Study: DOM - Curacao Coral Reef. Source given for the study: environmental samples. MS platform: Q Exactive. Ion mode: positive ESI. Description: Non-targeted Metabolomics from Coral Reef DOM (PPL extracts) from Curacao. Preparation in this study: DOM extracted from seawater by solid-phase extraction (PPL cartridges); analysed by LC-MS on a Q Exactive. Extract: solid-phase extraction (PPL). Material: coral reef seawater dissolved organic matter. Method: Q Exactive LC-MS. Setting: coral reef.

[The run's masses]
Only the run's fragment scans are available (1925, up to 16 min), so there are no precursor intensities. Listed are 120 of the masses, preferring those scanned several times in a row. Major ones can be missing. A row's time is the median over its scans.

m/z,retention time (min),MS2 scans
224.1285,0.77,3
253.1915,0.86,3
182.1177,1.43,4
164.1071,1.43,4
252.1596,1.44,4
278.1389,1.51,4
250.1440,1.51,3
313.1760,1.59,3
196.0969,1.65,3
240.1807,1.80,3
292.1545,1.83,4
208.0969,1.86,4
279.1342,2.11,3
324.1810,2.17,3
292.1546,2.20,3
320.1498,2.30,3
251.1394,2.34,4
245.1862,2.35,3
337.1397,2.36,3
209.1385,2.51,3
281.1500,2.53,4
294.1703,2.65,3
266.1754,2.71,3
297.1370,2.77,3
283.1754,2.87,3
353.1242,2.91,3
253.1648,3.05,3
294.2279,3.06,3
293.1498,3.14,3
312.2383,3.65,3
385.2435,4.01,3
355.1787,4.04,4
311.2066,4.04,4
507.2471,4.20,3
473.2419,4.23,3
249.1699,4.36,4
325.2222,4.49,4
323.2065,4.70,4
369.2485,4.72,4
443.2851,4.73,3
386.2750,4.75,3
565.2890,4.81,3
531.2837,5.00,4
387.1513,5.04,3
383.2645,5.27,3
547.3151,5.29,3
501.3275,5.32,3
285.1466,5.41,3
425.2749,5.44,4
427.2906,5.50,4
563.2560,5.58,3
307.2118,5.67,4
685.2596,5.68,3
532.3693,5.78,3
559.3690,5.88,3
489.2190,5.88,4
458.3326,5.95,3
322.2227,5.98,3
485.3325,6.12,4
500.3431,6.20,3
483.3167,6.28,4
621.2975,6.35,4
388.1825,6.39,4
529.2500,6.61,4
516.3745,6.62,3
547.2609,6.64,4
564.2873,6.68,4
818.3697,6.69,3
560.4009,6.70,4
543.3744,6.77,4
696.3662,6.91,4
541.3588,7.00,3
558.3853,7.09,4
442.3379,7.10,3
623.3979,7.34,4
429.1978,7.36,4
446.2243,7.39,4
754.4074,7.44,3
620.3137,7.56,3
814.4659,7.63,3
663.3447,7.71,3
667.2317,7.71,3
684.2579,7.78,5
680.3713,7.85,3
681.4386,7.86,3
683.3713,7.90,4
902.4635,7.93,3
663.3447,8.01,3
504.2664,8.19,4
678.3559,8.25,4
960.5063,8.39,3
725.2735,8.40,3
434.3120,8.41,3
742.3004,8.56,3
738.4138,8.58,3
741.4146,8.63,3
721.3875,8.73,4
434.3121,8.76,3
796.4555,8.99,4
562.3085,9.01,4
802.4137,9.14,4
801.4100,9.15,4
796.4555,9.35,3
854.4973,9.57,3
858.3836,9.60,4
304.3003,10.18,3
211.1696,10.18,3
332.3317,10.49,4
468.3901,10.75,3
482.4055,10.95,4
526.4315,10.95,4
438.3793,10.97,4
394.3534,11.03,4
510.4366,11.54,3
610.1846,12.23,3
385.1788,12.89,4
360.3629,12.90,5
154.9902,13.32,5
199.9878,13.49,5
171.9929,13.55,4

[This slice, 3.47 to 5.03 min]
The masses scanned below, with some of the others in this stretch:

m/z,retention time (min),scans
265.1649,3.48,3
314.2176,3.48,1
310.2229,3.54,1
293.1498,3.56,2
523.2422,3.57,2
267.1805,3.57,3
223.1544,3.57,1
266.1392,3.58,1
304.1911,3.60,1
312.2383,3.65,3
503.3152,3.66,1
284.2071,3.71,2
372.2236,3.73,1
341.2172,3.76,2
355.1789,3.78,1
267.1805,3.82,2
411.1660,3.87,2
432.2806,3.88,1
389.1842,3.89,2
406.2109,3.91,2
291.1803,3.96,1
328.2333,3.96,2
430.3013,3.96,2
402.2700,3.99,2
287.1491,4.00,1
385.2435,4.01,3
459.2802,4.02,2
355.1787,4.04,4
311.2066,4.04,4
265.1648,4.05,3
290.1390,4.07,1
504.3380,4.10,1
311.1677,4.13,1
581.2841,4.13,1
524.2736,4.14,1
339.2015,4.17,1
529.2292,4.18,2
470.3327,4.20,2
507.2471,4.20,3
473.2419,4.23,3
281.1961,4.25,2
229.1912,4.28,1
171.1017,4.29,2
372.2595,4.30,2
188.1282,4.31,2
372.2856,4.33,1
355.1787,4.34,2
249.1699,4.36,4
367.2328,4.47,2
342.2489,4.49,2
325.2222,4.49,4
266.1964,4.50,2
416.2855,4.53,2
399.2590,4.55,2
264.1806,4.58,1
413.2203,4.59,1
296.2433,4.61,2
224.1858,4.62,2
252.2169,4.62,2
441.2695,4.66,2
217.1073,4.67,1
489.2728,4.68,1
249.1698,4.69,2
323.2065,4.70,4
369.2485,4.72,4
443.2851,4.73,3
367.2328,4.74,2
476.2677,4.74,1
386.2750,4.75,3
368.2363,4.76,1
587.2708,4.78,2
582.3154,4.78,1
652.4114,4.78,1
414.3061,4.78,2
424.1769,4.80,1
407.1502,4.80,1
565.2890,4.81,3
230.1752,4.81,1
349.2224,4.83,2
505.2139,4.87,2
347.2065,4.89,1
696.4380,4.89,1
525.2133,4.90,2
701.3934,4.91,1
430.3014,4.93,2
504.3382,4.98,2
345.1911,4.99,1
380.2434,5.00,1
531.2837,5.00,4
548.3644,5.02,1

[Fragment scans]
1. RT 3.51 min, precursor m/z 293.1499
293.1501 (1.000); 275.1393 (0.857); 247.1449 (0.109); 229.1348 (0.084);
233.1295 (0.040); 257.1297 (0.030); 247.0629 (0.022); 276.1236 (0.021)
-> [M+H]+ of C15H20N2O4; best candidate, uncertain: Epiderstatin, CC1CC(C)C(O)=NC1=CC(=O)CC1CC(=O)N=C(O)C1. Estimated probability 0.54.
Candidates for C15H20N2O4 [M+H]+, with the chance of each: Epiderstatin, CC1CC(C)C(O)=NC1=CC(=O)CC1CC(=O)N=C(O)C1, p=0.54; CC1(C)CC(=N)C(=C(O)CC2CC(=O)NC(=O)C2)C(=O)C1, p=0.03; not listed, p=0.43
Peak assignments: 247.1449 = C14H19N2O2+ loss of CH2O2; 275.1393 = C15H19N2O3+ loss of H2O; 293.1501 = C15H21N2O4+ precursor

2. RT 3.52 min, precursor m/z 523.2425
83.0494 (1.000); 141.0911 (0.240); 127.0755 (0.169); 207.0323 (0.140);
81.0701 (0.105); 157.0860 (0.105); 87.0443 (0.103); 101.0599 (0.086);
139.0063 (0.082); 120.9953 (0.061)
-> Small ions: 157.0860 C8H13O3+, 141.0911 C8H13O2+, 127.0755 C7H11O2+, 101.0599 C5H9O2+, 87.0443 C4H7O2+, 83.0494 C5H7O+, 81.0701 C6H9+. Formula candidates: C20H43O13S+ 0.10.

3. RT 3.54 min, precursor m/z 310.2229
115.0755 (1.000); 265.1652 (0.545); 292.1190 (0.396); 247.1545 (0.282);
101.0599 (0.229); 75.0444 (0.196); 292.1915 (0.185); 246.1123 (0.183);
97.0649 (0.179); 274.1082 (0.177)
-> Likely formula C14H28O6 ([M+NH4]+, ion C14H32NO6+). Estimated probability 0.88.
Peak assignments: 75.0444 = C3H7O2+; 97.0649 = C6H9O+; 101.0599 = C5H9O2+; 115.0755 = C6H11O2+; 247.1545 = C12H23O5+; 265.1652 = C12H25O6+ loss of C2H7N

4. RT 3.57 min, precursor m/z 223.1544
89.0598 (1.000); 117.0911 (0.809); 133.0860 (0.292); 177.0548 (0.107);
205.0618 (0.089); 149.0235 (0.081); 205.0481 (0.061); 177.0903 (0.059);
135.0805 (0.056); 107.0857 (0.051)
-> [M+H]+ of C10H22O5; best candidate, uncertain: 3,6,9,12-Tetraoxatetradecan-1-ol, CCOCCOCCOCCOCCO. Estimated probability 0.58.
Candidates for C10H22O5 [M+H]+, with the chance of each: 3,6,9,12-Tetraoxatetradecan-1-ol, CCOCCOCCOCCOCCO, p=0.58; not listed, p=0.42
Peak assignments: 89.0598 = C4H9O2+; 107.0857 = C8H11+; 117.0911 = C6H13O2+; 133.0860 = C6H13O3+ loss of C4H10O2; 135.0805 = C9H11O+

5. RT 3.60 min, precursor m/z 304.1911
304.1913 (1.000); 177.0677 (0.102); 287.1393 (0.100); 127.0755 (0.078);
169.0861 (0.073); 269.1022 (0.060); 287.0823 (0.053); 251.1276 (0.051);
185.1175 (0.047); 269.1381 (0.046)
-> Ion formula probably C18H26NO3+. Estimated probability 0.56.
Peak assignments: 127.0755 = C7H11O2+; 169.0861 = C9H13O3+; 185.1175 = C10H17O3+; 304.1913 = C18H26NO3+ precursor

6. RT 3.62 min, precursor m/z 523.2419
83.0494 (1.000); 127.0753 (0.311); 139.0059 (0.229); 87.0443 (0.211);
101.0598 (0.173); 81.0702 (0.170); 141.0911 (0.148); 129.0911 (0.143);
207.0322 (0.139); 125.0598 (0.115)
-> Small ions: 141.0911 C8H13O2+, 129.0911 C7H13O2+, 127.0753 C7H11O2+, 125.0598 C7H9O2+, 101.0598 C5H9O2+, 87.0443 C4H7O2+, 83.0494 C5H7O+, 81.0702 C6H9+.

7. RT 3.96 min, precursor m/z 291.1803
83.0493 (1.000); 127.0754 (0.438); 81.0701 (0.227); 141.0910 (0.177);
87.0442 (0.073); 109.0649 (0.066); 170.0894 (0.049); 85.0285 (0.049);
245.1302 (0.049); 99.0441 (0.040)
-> Likely formula C14H26O6 ([M+H]+, ion C14H27O6+). Estimated probability 0.90.
Peak assignments: 81.0701 = C6H9+; 83.0493 = C5H7O+; 85.0285 = C4H5O2+; 87.0442 = C4H7O2+; 109.0649 = C7H9O+; 127.0754 = C7H11O2+; 141.0910 = C8H13O2+

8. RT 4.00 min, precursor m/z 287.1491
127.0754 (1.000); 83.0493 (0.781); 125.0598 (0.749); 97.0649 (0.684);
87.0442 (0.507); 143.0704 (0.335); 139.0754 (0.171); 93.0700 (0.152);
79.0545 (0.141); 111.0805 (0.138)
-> Composition C14H23O6+; not identified further. Estimated probability 1.00.
Peak assignments: 79.0545 = C6H7+; 83.0493 = C5H7O+; 87.0442 = C4H7O2+; 93.0700 = C7H9+; 97.0649 = C6H9O+; 111.0805 = C7H11O+; 125.0598 = C7H9O2+; 127.0754 = C7H11O2+; 139.0754 = C8H11O2+; 143.0704 = C7H11O3+

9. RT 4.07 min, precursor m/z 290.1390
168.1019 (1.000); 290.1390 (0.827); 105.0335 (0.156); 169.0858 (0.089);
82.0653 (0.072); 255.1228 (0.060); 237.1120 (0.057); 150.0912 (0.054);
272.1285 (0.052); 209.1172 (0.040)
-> Composition C16H20NO4+; not identified further. Estimated probability 1.00.
Peak assignments: 82.0653 = C5H8N+; 105.0335 = C7H5O+; 150.0912 = C9H12NO+; 168.1019 = C9H14NO2+; 169.0858 = C9H13O3+; 237.1120 = C13H17O4+ loss of C3H3N; 272.1285 = C16H18NO3+ loss of H2O; 290.1390 = C16H20NO4+ precursor

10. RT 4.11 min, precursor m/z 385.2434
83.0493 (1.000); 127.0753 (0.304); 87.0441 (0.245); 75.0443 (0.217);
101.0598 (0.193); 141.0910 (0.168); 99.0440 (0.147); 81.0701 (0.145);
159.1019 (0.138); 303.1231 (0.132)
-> Likely formula C17H36O9 ([M+H]+, ion C17H37O9+). Estimated probability 0.92.
Peak assignments: 75.0443 = C3H7O2+; 81.0701 = C6H9+; 83.0493 = C5H7O+; 87.0441 = C4H7O2+; 99.0440 = C5H7O2+; 101.0598 = C5H9O2+; 127.0753 = C7H11O2+; 141.0910 = C8H13O2+; 159.1019 = C8H15O3+

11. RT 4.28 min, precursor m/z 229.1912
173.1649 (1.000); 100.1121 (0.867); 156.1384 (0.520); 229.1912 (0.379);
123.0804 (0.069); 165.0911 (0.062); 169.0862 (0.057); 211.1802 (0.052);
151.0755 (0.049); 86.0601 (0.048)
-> Composition C12H25N2O2+; not identified further. Estimated probability 1.00.
Peak assignments: 86.0601 = C4H8NO+; 100.1121 = C6H14N+; 123.0804 = C8H11O+; 156.1384 = C9H18NO+ loss of C3H7NO; 173.1649 = C9H21N2O+ loss of C3H4O; 211.1802 = C12H23N2O+ loss of H2O; 229.1912 = C12H25N2O2+ precursor

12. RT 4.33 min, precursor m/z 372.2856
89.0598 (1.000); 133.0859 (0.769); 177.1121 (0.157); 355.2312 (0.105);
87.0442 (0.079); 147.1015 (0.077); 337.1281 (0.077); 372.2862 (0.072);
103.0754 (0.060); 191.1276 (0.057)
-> Likely formula C19H37N3O4 ([M+H]+, ion C19H38N3O4+). Estimated probability 0.90.
Peak assignments: 87.0442 = C4H7O2+; 103.0754 = C5H11O2+; 147.1015 = C7H15O3+; 191.1276 = C9H19O4+; 372.2862 = C19H38N3O4+ precursor

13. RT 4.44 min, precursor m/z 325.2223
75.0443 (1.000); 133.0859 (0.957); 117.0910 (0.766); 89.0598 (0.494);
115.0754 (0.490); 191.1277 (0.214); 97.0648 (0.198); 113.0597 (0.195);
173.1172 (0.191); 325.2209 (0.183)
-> Ion formula probably C15H33O7+. Estimated probability 0.65.
Candidates for C15H32O7 [M+H]+, with the chance of each: OCCCOCCCOCCCOCCOCCOCCO (in silico), p=0.12; not listed, p=0.88
Peak assignments: 75.0443 = C3H7O2+; 89.0598 = C4H9O2+; 97.0648 = C6H9O+; 113.0597 = C6H9O2+; 115.0754 = C6H11O2+; 117.0910 = C6H13O2+; 133.0859 = C6H13O3+; 173.1172 = C9H17O3+; 191.1277 = C9H19O4+; 325.2209 = C15H33O7+ precursor

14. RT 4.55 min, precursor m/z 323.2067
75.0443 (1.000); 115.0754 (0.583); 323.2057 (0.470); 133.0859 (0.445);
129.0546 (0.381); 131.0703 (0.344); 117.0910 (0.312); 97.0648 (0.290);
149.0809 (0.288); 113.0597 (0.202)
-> Ion formula probably C15H31O7+. Estimated probability 0.82.
Peak assignments: 75.0443 = C3H7O2+; 97.0648 = C6H9O+; 113.0597 = C6H9O2+; 115.0754 = C6H11O2+; 117.0910 = C6H13O2+; 129.0546 = C6H9O3+; 131.0703 = C6H11O3+; 133.0859 = C6H13O3+; 149.0809 = C6H13O4+; 323.2057 = C15H31O7+ precursor

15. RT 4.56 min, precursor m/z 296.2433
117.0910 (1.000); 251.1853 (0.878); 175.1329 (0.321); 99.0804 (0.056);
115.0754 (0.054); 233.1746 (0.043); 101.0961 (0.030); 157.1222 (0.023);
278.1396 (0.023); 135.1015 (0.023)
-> [M+NH4]+ of C14H30O5; best candidate, uncertain: CCOCC(C)OCC(C)OCC(C)OCC(C)O. Estimated probability 0.62. Class: Organooxygen compounds.
Candidates for C14H30O5 [M+NH4]+, with the chance of each: CCOCC(C)OCC(C)OCC(C)OCC(C)O, p=0.62; 2-[2-[2-(2-ethoxypropoxy)propoxy]propoxy]propan-1-ol, CCOC(C)COC(C)COC(C)COC(C)CO, p=0.06; not listed, p=0.32
Peak assignments: 99.0804 = C6H11O+; 115.0754 = C6H11O2+; 117.0910 = C6H13O2+; 233.1746 = C12H25O4+; 251.1853 = C12H27O5+ loss of C2H7N

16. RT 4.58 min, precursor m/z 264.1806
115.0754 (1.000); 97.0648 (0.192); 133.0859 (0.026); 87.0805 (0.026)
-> Likely formula C12H22O5 ([M+NH4]+, ion C12H26NO5+). Estimated probability 0.96.
Peak assignments: 97.0648 = C6H9O+; 115.0754 = C6H11O2+

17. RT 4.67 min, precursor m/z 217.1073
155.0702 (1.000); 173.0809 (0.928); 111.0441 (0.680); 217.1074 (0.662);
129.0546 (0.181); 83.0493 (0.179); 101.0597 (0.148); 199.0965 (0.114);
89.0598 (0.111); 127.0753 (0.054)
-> [M+H]+ of C10H16O5; best candidate, uncertain: Lactone G (AA-DEG), O=C1CCCCC(=O)OCCOCCO1. Estimated probability 0.63.
Candidates for C10H16O5 [M+H]+, with the chance of each: Lactone G (AA-DEG), O=C1CCCCC(=O)OCCOCCO1, p=0.63; not listed, p=0.37
Peak assignments: 83.0493 = C5H7O+; 89.0598 = C4H9O2+; 101.0597 = C5H9O2+; 111.0441 = C6H7O2+; 127.0753 = C7H11O2+ loss of C3H6O3; 129.0546 = C6H9O3+ loss of C4H8O2; 155.0702 = C8H11O3+ loss of C2H6O2; 173.0809 = C8H13O4+ loss of C2H4O; 199.0965 = C10H15O4+ loss of H2O; 217.1074 = C10H17O5+ precursor

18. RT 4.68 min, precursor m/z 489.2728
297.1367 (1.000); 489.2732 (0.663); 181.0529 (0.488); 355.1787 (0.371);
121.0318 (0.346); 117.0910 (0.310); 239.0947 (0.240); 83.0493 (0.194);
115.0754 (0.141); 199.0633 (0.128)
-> Small ions: 117.0910 C6H13O2+, 115.0754 C6H11O2+, 83.0493 C5H7O+. Formula candidates: C21H45O10S+ 0.15.

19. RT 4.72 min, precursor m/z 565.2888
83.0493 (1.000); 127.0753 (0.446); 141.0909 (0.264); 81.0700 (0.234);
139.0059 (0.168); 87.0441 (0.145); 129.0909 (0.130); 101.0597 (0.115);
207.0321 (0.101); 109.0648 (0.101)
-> Small ions: 141.0909 C8H13O2+, 129.0909 C7H13O2+, 127.0753 C7H11O2+, 109.0648 C7H9O+, 101.0597 C5H9O2+, 87.0441 C4H7O2+, 83.0493 C5H7O+, 81.0700 C6H9+.

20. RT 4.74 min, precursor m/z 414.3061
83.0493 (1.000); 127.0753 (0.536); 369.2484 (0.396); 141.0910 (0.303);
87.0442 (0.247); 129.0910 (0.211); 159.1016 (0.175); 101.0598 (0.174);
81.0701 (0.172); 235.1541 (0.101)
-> Ion formula probably C19H44NO8+. Estimated probability 0.59.
Peak assignments: 81.0701 = C6H9+; 83.0493 = C5H7O+; 87.0442 = C4H7O2+; 101.0598 = C5H9O2+; 127.0753 = C7H11O2+; 129.0910 = C7H13O2+; 141.0910 = C8H13O2+; 159.1016 = C8H15O3+; 369.2484 = C17H37O8+ loss of C2H7N

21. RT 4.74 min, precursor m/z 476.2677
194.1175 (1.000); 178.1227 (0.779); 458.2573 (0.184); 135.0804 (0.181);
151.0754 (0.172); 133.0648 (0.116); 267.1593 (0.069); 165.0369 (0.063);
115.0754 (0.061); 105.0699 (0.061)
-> Best formula C23H41NO7S as [M+H]+; not identified further.
Peak assignments: 105.0699 = C8H9+; 115.0754 = C6H11O2+; 133.0648 = C9H9O+; 135.0804 = C9H11O+; 151.0754 = C9H11O2+; 165.0369 = C9H9OS+; 178.1227 = C11H16NO+; 194.1175 = C11H16NO2+; 267.1593 = C15H23O4+; 458.2573 = C23H40NO6S+ loss of H2O

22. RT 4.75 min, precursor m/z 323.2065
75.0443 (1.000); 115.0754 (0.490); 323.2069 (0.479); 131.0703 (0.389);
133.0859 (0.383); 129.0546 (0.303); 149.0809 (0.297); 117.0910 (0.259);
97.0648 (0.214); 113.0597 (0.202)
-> Ion formula probably C15H31O7+. Estimated probability 0.82.
Peak assignments: 75.0443 = C3H7O2+; 97.0648 = C6H9O+; 113.0597 = C6H9O2+; 115.0754 = C6H11O2+; 117.0910 = C6H13O2+; 129.0546 = C6H9O3+; 131.0703 = C6H11O3+; 133.0859 = C6H13O3+; 149.0809 = C6H13O4+; 323.2069 = C15H31O7+ precursor

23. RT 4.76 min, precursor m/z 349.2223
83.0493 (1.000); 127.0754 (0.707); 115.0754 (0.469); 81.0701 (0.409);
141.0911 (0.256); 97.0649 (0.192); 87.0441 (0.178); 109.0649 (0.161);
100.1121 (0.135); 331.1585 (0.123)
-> Composition C17H33O7+; not identified further. Estimated probability 0.91.
Peak assignments: 81.0701 = C6H9+; 83.0493 = C5H7O+; 87.0441 = C4H7O2+; 97.0649 = C6H9O+; 109.0649 = C7H9O+; 115.0754 = C6H11O2+; 127.0754 = C7H11O2+; 141.0911 = C8H13O2+

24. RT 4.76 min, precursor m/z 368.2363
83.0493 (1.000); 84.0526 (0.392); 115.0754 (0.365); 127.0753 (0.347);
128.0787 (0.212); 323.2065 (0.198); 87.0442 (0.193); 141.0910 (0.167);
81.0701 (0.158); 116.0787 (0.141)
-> Likely formula C17H34O8 ([M+H]+, ion C17H35O8+). The selected precursor is its M+1 isotope peak. Estimated probability 0.72.

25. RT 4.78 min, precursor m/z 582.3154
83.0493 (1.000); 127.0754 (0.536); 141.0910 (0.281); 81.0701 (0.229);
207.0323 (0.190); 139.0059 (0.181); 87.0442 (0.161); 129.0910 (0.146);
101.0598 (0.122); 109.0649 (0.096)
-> Ion formula probably C23H52NO13S+. Estimated probability 0.59.
Peak assignments: 81.0701 = C6H9+; 83.0493 = C5H7O+; 87.0442 = C4H7O2+; 101.0598 = C5H9O2+; 109.0649 = C7H9O+; 127.0754 = C7H11O2+; 129.0910 = C7H13O2+; 139.0059 = C3H7O4S+; 141.0910 = C8H13O2+; 207.0323 = C7H11O5S+

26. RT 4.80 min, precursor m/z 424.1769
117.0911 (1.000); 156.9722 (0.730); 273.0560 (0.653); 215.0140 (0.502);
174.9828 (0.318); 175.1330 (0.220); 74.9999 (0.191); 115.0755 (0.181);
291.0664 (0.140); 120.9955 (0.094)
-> Small ions: 117.0911 C6H13O2+, 115.0755 C6H11O2+.

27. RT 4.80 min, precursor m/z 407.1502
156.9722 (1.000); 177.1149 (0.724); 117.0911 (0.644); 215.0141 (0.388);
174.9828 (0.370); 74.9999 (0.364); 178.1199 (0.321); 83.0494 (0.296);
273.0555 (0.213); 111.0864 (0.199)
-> Small ions: 117.0911 C6H13O2+, 83.0494 C5H7O+.

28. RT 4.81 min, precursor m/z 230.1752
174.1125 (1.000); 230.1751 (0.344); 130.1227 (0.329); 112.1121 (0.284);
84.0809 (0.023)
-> [M+H]+ of C12H23NO3, probably Icaridin, CCC(C)OC(=O)N1CCCCC1CCO. Estimated probability 0.81.
Candidates for C12H23NO3 [M+H]+, with the chance of each: Icaridin, CCC(C)OC(=O)N1CCCCC1CCO, p=0.81; not listed, p=0.19
Peak assignments: 112.1121 = C7H14N+; 130.1227 = C7H16NO+; 174.1125 = C8H16NO3+ loss of C4H8; 230.1751 = C12H24NO3+ precursor

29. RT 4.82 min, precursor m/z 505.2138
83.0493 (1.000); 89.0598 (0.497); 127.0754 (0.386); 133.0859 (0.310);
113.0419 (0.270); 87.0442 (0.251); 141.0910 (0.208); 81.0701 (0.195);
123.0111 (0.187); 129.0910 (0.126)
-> Formula candidates: C20H41O10S2+ 0.78. The first would be C20H40O10S2 as [M+H]+. If C20H41O10S2+: fragment formulas: 141.0910 C8H13O2+, 133.0859 C6H13O3+, 129.0910 C7H13O2+, 127.0754 C7H11O2+, 123.0111 C3H7O3S+, 113.0419 C6H9S+, 89.0598 C4H9O2+, 87.0442 C4H7O2+, 83.0493 C5H7O+, 81.0701 C6H9+.

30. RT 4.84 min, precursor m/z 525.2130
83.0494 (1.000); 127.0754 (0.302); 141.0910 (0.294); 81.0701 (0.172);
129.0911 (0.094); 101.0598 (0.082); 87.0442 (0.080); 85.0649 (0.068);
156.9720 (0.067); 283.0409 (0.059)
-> Small ions: 141.0910 C8H13O2+, 129.0911 C7H13O2+, 127.0754 C7H11O2+, 101.0598 C5H9O2+, 87.0442 C4H7O2+, 85.0649 C5H9O+, 83.0494 C5H7O+, 81.0701 C6H9+.

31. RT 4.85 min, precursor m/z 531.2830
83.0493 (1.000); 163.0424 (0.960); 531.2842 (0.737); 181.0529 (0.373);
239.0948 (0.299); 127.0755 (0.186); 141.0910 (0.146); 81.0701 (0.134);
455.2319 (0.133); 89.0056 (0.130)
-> Formula candidates: C23H47O11S+ 0.66. The first would be C23H46O11S as [M+H]+. If C23H47O11S+: assigned product ions: 455.2319 C20H39O9S+, 239.0948 C9H19O5S+, 181.0529 C6H13O4S+, 163.0424 C6H11O3S+, 141.0910 C8H13O2+, 127.0755 C7H11O2+, 89.0056 C3H5OS+, 83.0493 C5H7O+, 81.0701 C6H9+.

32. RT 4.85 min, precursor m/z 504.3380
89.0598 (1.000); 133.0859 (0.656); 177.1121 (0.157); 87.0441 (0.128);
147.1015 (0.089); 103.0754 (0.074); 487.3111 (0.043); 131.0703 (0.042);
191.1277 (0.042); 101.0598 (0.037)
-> [M+NH4]+ of C22H46O11; best candidate, uncertain: CCOCCOCCOCCOCCOCCOCCOCCOCCOCCOCCO. Estimated probability 0.62.
Candidates for C22H46O11 [M+NH4]+, with the chance of each: CCOCCOCCOCCOCCOCCOCCOCCOCCOCCOCCO, p=0.62; OCCOCCOCCOCCOCCCCOCCOCCOCCOCCOCCO, p=0.03; not listed, p=0.35
Peak assignments: 87.0441 = C4H7O2+; 89.0598 = C4H9O2+; 103.0754 = C5H11O2+; 131.0703 = C6H11O3+; 133.0859 = C6H13O3+; 147.1015 = C7H15O3+; 177.1121 = C8H17O4+; 191.1277 = C9H19O4+; 487.3111 = C22H47O11+ loss of NH3

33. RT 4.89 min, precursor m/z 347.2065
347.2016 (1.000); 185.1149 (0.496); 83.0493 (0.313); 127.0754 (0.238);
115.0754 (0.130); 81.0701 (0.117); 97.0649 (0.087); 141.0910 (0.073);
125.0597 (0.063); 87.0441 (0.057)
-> Small ions: 141.0910 C8H13O2+, 127.0754 C7H11O2+, 125.0597 C7H9O2+, 115.0754 C6H11O2+, 97.0649 C6H9O+, 87.0441 C4H7O2+, 83.0493 C5H7O+, 81.0701 C6H9+.

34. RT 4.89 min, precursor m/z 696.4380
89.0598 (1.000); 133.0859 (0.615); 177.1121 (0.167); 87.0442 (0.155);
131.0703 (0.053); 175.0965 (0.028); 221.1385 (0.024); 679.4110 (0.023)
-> [M+NH4]+ of C30H62O16, probably HO-PEG15-OH, OCCOCCOCCOCCOCCOCCOCCOCCOCCOCCOCCOCCOCCOCCOCCO. Estimated probability 0.89. Class: Organooxygen compounds.
Candidates for C30H62O16 [M+NH4]+, with the chance of each: HO-PEG15-OH, OCCOCCOCCOCCOCCOCCOCCOCCOCCOCCOCCOCCOCCOCCOCCO, p=0.89; not listed, p=0.11
Peak assignments: 87.0442 = C4H7O2+; 89.0598 = C4H9O2+; 131.0703 = C6H11O3+; 133.0859 = C6H13O3+; 177.1121 = C8H17O4+

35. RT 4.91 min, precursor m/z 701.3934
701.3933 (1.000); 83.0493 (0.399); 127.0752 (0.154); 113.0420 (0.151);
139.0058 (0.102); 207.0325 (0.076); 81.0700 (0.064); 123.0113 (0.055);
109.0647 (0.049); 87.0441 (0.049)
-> Appears at about the same time as scan 34, and together they fit one molecule, C30H62O16, as [M+NH4]+ there and [M+Na]+ here. [M+Na]+ of C30H62O16, probably HO-PEG15-OH, OCCOCCOCCOCCOCCOCCOCCOCCOCCOCCOCCOCCOCCOCCOCCO. Another ion of the same compound would help confirm this. Estimated probability 0.83.
Peak assignments: 81.0700 = C6H9+; 83.0493 = C5H7O+; 87.0441 = C4H7O2+; 109.0647 = C7H9O+; 127.0752 = C7H11O2+; 701.3933 = C30H62NaO16+ precursor

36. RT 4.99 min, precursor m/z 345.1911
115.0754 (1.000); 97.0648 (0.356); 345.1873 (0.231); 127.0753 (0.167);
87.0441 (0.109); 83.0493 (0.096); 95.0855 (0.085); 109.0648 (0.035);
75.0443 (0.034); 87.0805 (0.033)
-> Composition C17H29O7+; not identified further. Estimated probability 0.99.
Candidates for C17H28O7 [M+H]+, with the chance of each: C=CCOCC(COCC1CO1)(COCC1CO1)COCC1CO1, p=0.13; C=CCOCCOCC1OC2OC(C)(C)OC2C2OC(C)(C)OC12, p=0.05; not listed, p=0.82
Peak assignments: 83.0493 = C5H7O+; 87.0441 = C4H7O2+; 95.0855 = C7H11+; 97.0648 = C6H9O+; 115.0754 = C6H11O2+; 127.0753 = C7H11O2+; 345.1873 = C17H29O7+ precursor

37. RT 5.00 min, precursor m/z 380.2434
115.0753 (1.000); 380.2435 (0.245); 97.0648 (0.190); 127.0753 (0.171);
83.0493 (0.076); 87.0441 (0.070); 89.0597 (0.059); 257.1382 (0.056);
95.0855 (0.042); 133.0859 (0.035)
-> Composition C21H34NO5+; not identified further. Estimated probability 0.98.
Peak assignments: 83.0493 = C5H7O+; 87.0441 = C4H7O2+; 95.0855 = C7H11+; 97.0648 = C6H9O+; 115.0753 = C6H11O2+; 127.0753 = C7H11O2+; 257.1382 = C13H21O5+; 380.2435 = C21H34NO5+ precursor

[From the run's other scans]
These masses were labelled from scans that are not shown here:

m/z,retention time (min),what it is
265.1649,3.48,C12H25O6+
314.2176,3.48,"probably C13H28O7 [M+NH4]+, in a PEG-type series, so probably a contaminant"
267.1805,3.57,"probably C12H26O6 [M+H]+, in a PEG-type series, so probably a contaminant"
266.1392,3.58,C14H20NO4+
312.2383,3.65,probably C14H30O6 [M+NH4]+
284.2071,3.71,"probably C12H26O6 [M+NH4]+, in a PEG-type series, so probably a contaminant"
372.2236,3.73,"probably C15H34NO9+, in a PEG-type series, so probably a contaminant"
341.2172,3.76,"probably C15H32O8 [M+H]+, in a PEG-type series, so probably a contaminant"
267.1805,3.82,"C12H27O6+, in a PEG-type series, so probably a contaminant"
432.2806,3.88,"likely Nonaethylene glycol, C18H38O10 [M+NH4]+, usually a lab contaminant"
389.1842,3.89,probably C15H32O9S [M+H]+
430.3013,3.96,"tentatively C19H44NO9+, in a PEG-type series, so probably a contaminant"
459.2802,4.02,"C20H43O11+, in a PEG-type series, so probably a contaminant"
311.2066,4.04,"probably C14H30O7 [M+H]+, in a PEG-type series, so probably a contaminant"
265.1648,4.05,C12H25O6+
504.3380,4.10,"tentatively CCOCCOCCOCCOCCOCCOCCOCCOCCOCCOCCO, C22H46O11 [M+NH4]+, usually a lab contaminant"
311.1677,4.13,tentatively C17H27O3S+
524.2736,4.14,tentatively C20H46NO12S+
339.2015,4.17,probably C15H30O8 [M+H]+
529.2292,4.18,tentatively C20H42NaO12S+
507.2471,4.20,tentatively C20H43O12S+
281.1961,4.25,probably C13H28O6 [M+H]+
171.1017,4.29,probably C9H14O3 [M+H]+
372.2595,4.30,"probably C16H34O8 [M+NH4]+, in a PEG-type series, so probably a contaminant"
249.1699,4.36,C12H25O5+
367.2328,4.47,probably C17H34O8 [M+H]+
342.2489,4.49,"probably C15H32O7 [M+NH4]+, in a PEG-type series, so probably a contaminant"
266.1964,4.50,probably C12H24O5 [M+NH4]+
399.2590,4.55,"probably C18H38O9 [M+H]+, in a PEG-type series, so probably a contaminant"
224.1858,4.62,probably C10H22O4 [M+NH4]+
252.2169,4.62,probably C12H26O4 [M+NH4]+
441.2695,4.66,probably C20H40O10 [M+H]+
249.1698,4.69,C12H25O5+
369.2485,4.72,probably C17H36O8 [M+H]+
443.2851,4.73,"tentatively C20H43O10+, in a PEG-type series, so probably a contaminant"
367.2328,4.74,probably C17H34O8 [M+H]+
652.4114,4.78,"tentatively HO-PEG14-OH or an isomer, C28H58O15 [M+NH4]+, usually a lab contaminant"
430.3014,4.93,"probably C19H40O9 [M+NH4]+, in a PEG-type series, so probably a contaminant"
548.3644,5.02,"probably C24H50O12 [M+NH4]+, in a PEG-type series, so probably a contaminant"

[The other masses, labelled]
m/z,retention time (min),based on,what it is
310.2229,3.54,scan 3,probably C14H28O6 [M+NH4]+
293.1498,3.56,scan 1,"tentatively Epiderstatin, C15H20N2O4 [M+H]+"
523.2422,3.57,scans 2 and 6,not assigned
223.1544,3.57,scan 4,"tentatively 3,6,9,12-Tetraoxatetradecan-1-ol, C10H22O5 [M+H]+, usually a lab contaminant"
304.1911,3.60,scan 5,tentatively C18H26NO3+
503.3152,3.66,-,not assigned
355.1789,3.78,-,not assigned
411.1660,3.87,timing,probably [M+Na]+ of the molecule that gives 389.1842 (C15H32O9S)
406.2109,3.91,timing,probably [M+NH4]+ of the molecule that gives 389.1842 (C15H32O9S)
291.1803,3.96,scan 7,probably C14H26O6 [M+H]+
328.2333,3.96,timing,"probably [M+NH4]+ of the molecule that gives 311.2066 (C14H30O7), in a PEG-type series, so probably a contaminant"
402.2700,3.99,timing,"probably [M+NH4]+ of the molecule that gives 385.2435 (C17H36O9), in a PEG-type series, so probably a contaminant"
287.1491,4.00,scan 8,C14H23O6+
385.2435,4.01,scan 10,"probably C17H36O9 [M+H]+, in a PEG-type series, so probably a contaminant"
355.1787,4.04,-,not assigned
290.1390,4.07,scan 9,C16H20NO4+
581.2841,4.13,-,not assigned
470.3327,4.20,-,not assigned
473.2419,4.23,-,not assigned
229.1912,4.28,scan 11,C12H25N2O2+
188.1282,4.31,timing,probably [M+NH4]+ of the molecule that gives 171.1017 (C9H14O3)
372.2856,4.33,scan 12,probably C19H37N3O4 [M+H]+
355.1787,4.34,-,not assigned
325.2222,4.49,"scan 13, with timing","probably [M+H]+ of the molecule that gives 342.2489 (C15H32O7), in a PEG-type series, so probably a contaminant"
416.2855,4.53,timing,"probably [M+NH4]+ of the molecule that gives 399.2590 (C18H38O9), in a PEG-type series, so probably a contaminant"
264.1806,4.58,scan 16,probably C12H22O5 [M+NH4]+
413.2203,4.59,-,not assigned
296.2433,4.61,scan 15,"tentatively CCOCC(C)OCC(C)OCC(C)OCC(C)O, C14H30O5 [M+NH4]+, usually a lab contaminant"
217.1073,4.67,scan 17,"tentatively Lactone G (AA-DEG), C10H16O5 [M+H]+, usually a lab contaminant"
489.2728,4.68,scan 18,not assigned
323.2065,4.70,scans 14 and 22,tentatively C15H31O7+
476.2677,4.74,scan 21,probably C23H41NO7S [M+H]+
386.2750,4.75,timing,probably [M+NH4]+ of the molecule that gives 369.2485 (C17H36O8)
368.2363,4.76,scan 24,perhaps an isotope peak of C17H35O8+
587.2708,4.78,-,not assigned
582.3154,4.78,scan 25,tentatively C23H52NO13S+
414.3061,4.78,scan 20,tentatively C19H44NO8+
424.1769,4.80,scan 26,not assigned
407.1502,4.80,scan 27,not assigned
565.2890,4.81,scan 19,not assigned
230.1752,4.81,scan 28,"likely Icaridin, C12H23NO3 [M+H]+"
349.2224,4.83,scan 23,C17H33O7+
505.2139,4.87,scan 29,not assigned
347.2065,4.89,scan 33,not assigned
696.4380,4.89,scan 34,"likely HO-PEG15-OH, C30H62O16 [M+NH4]+, usually a lab contaminant"
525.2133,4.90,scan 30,not assigned
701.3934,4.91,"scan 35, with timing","probably [M+Na]+ of the molecule that gives 696.4380 (likely HO-PEG15-OH), usually a lab contaminant"
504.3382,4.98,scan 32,"tentatively CCOCCOCCOCCOCCOCCOCCOCCOCCOCCOCCO, C22H46O11 [M+NH4]+, usually a lab contaminant"
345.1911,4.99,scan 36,C17H29O7+
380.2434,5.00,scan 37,C21H34NO5+
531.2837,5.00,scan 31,not assigned

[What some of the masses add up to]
- At 3.89 min, 3 masses probably come from one molecule, C15H32O9S: 389.1842 [M+H]+, 411.1660 [M+Na]+ and 406.2109 [M+NH4]+.
- At 4.01 min, 2 masses probably come from one molecule, C17H36O9, in a PEG-type series, so probably a contaminant: 385.2435 [M+H]+ and 402.2700 [M+NH4]+.
- At 4.04 min, 2 masses probably come from one molecule, C14H30O7, in a PEG-type series, so probably a contaminant: 311.2066 [M+H]+ and 328.2333 [M+NH4]+.
- At 4.29 min, 2 masses probably come from one molecule, C9H14O3: 171.1017 [M+H]+ and 188.1282 [M+NH4]+.
- At 4.49 min, 2 masses probably come from one molecule, C15H32O7, in a PEG-type series, so probably a contaminant: 342.2489 [M+NH4]+ and 325.2222 [M+H]+.
- At 4.55 min, 2 masses probably come from one molecule, C18H38O9, in a PEG-type series, so probably a contaminant: 399.2590 [M+H]+ and 416.2855 [M+NH4]+.
- At 4.72 min, 2 masses probably come from one molecule, C17H36O8: 369.2485 [M+H]+ and 386.2750 [M+NH4]+.
- At 4.89 min, 2 masses probably come from one molecule, likely HO-PEG15-OH (C30H62O16), usually a lab contaminant: 696.4380 [M+NH4]+ and 701.3934 [M+Na]+.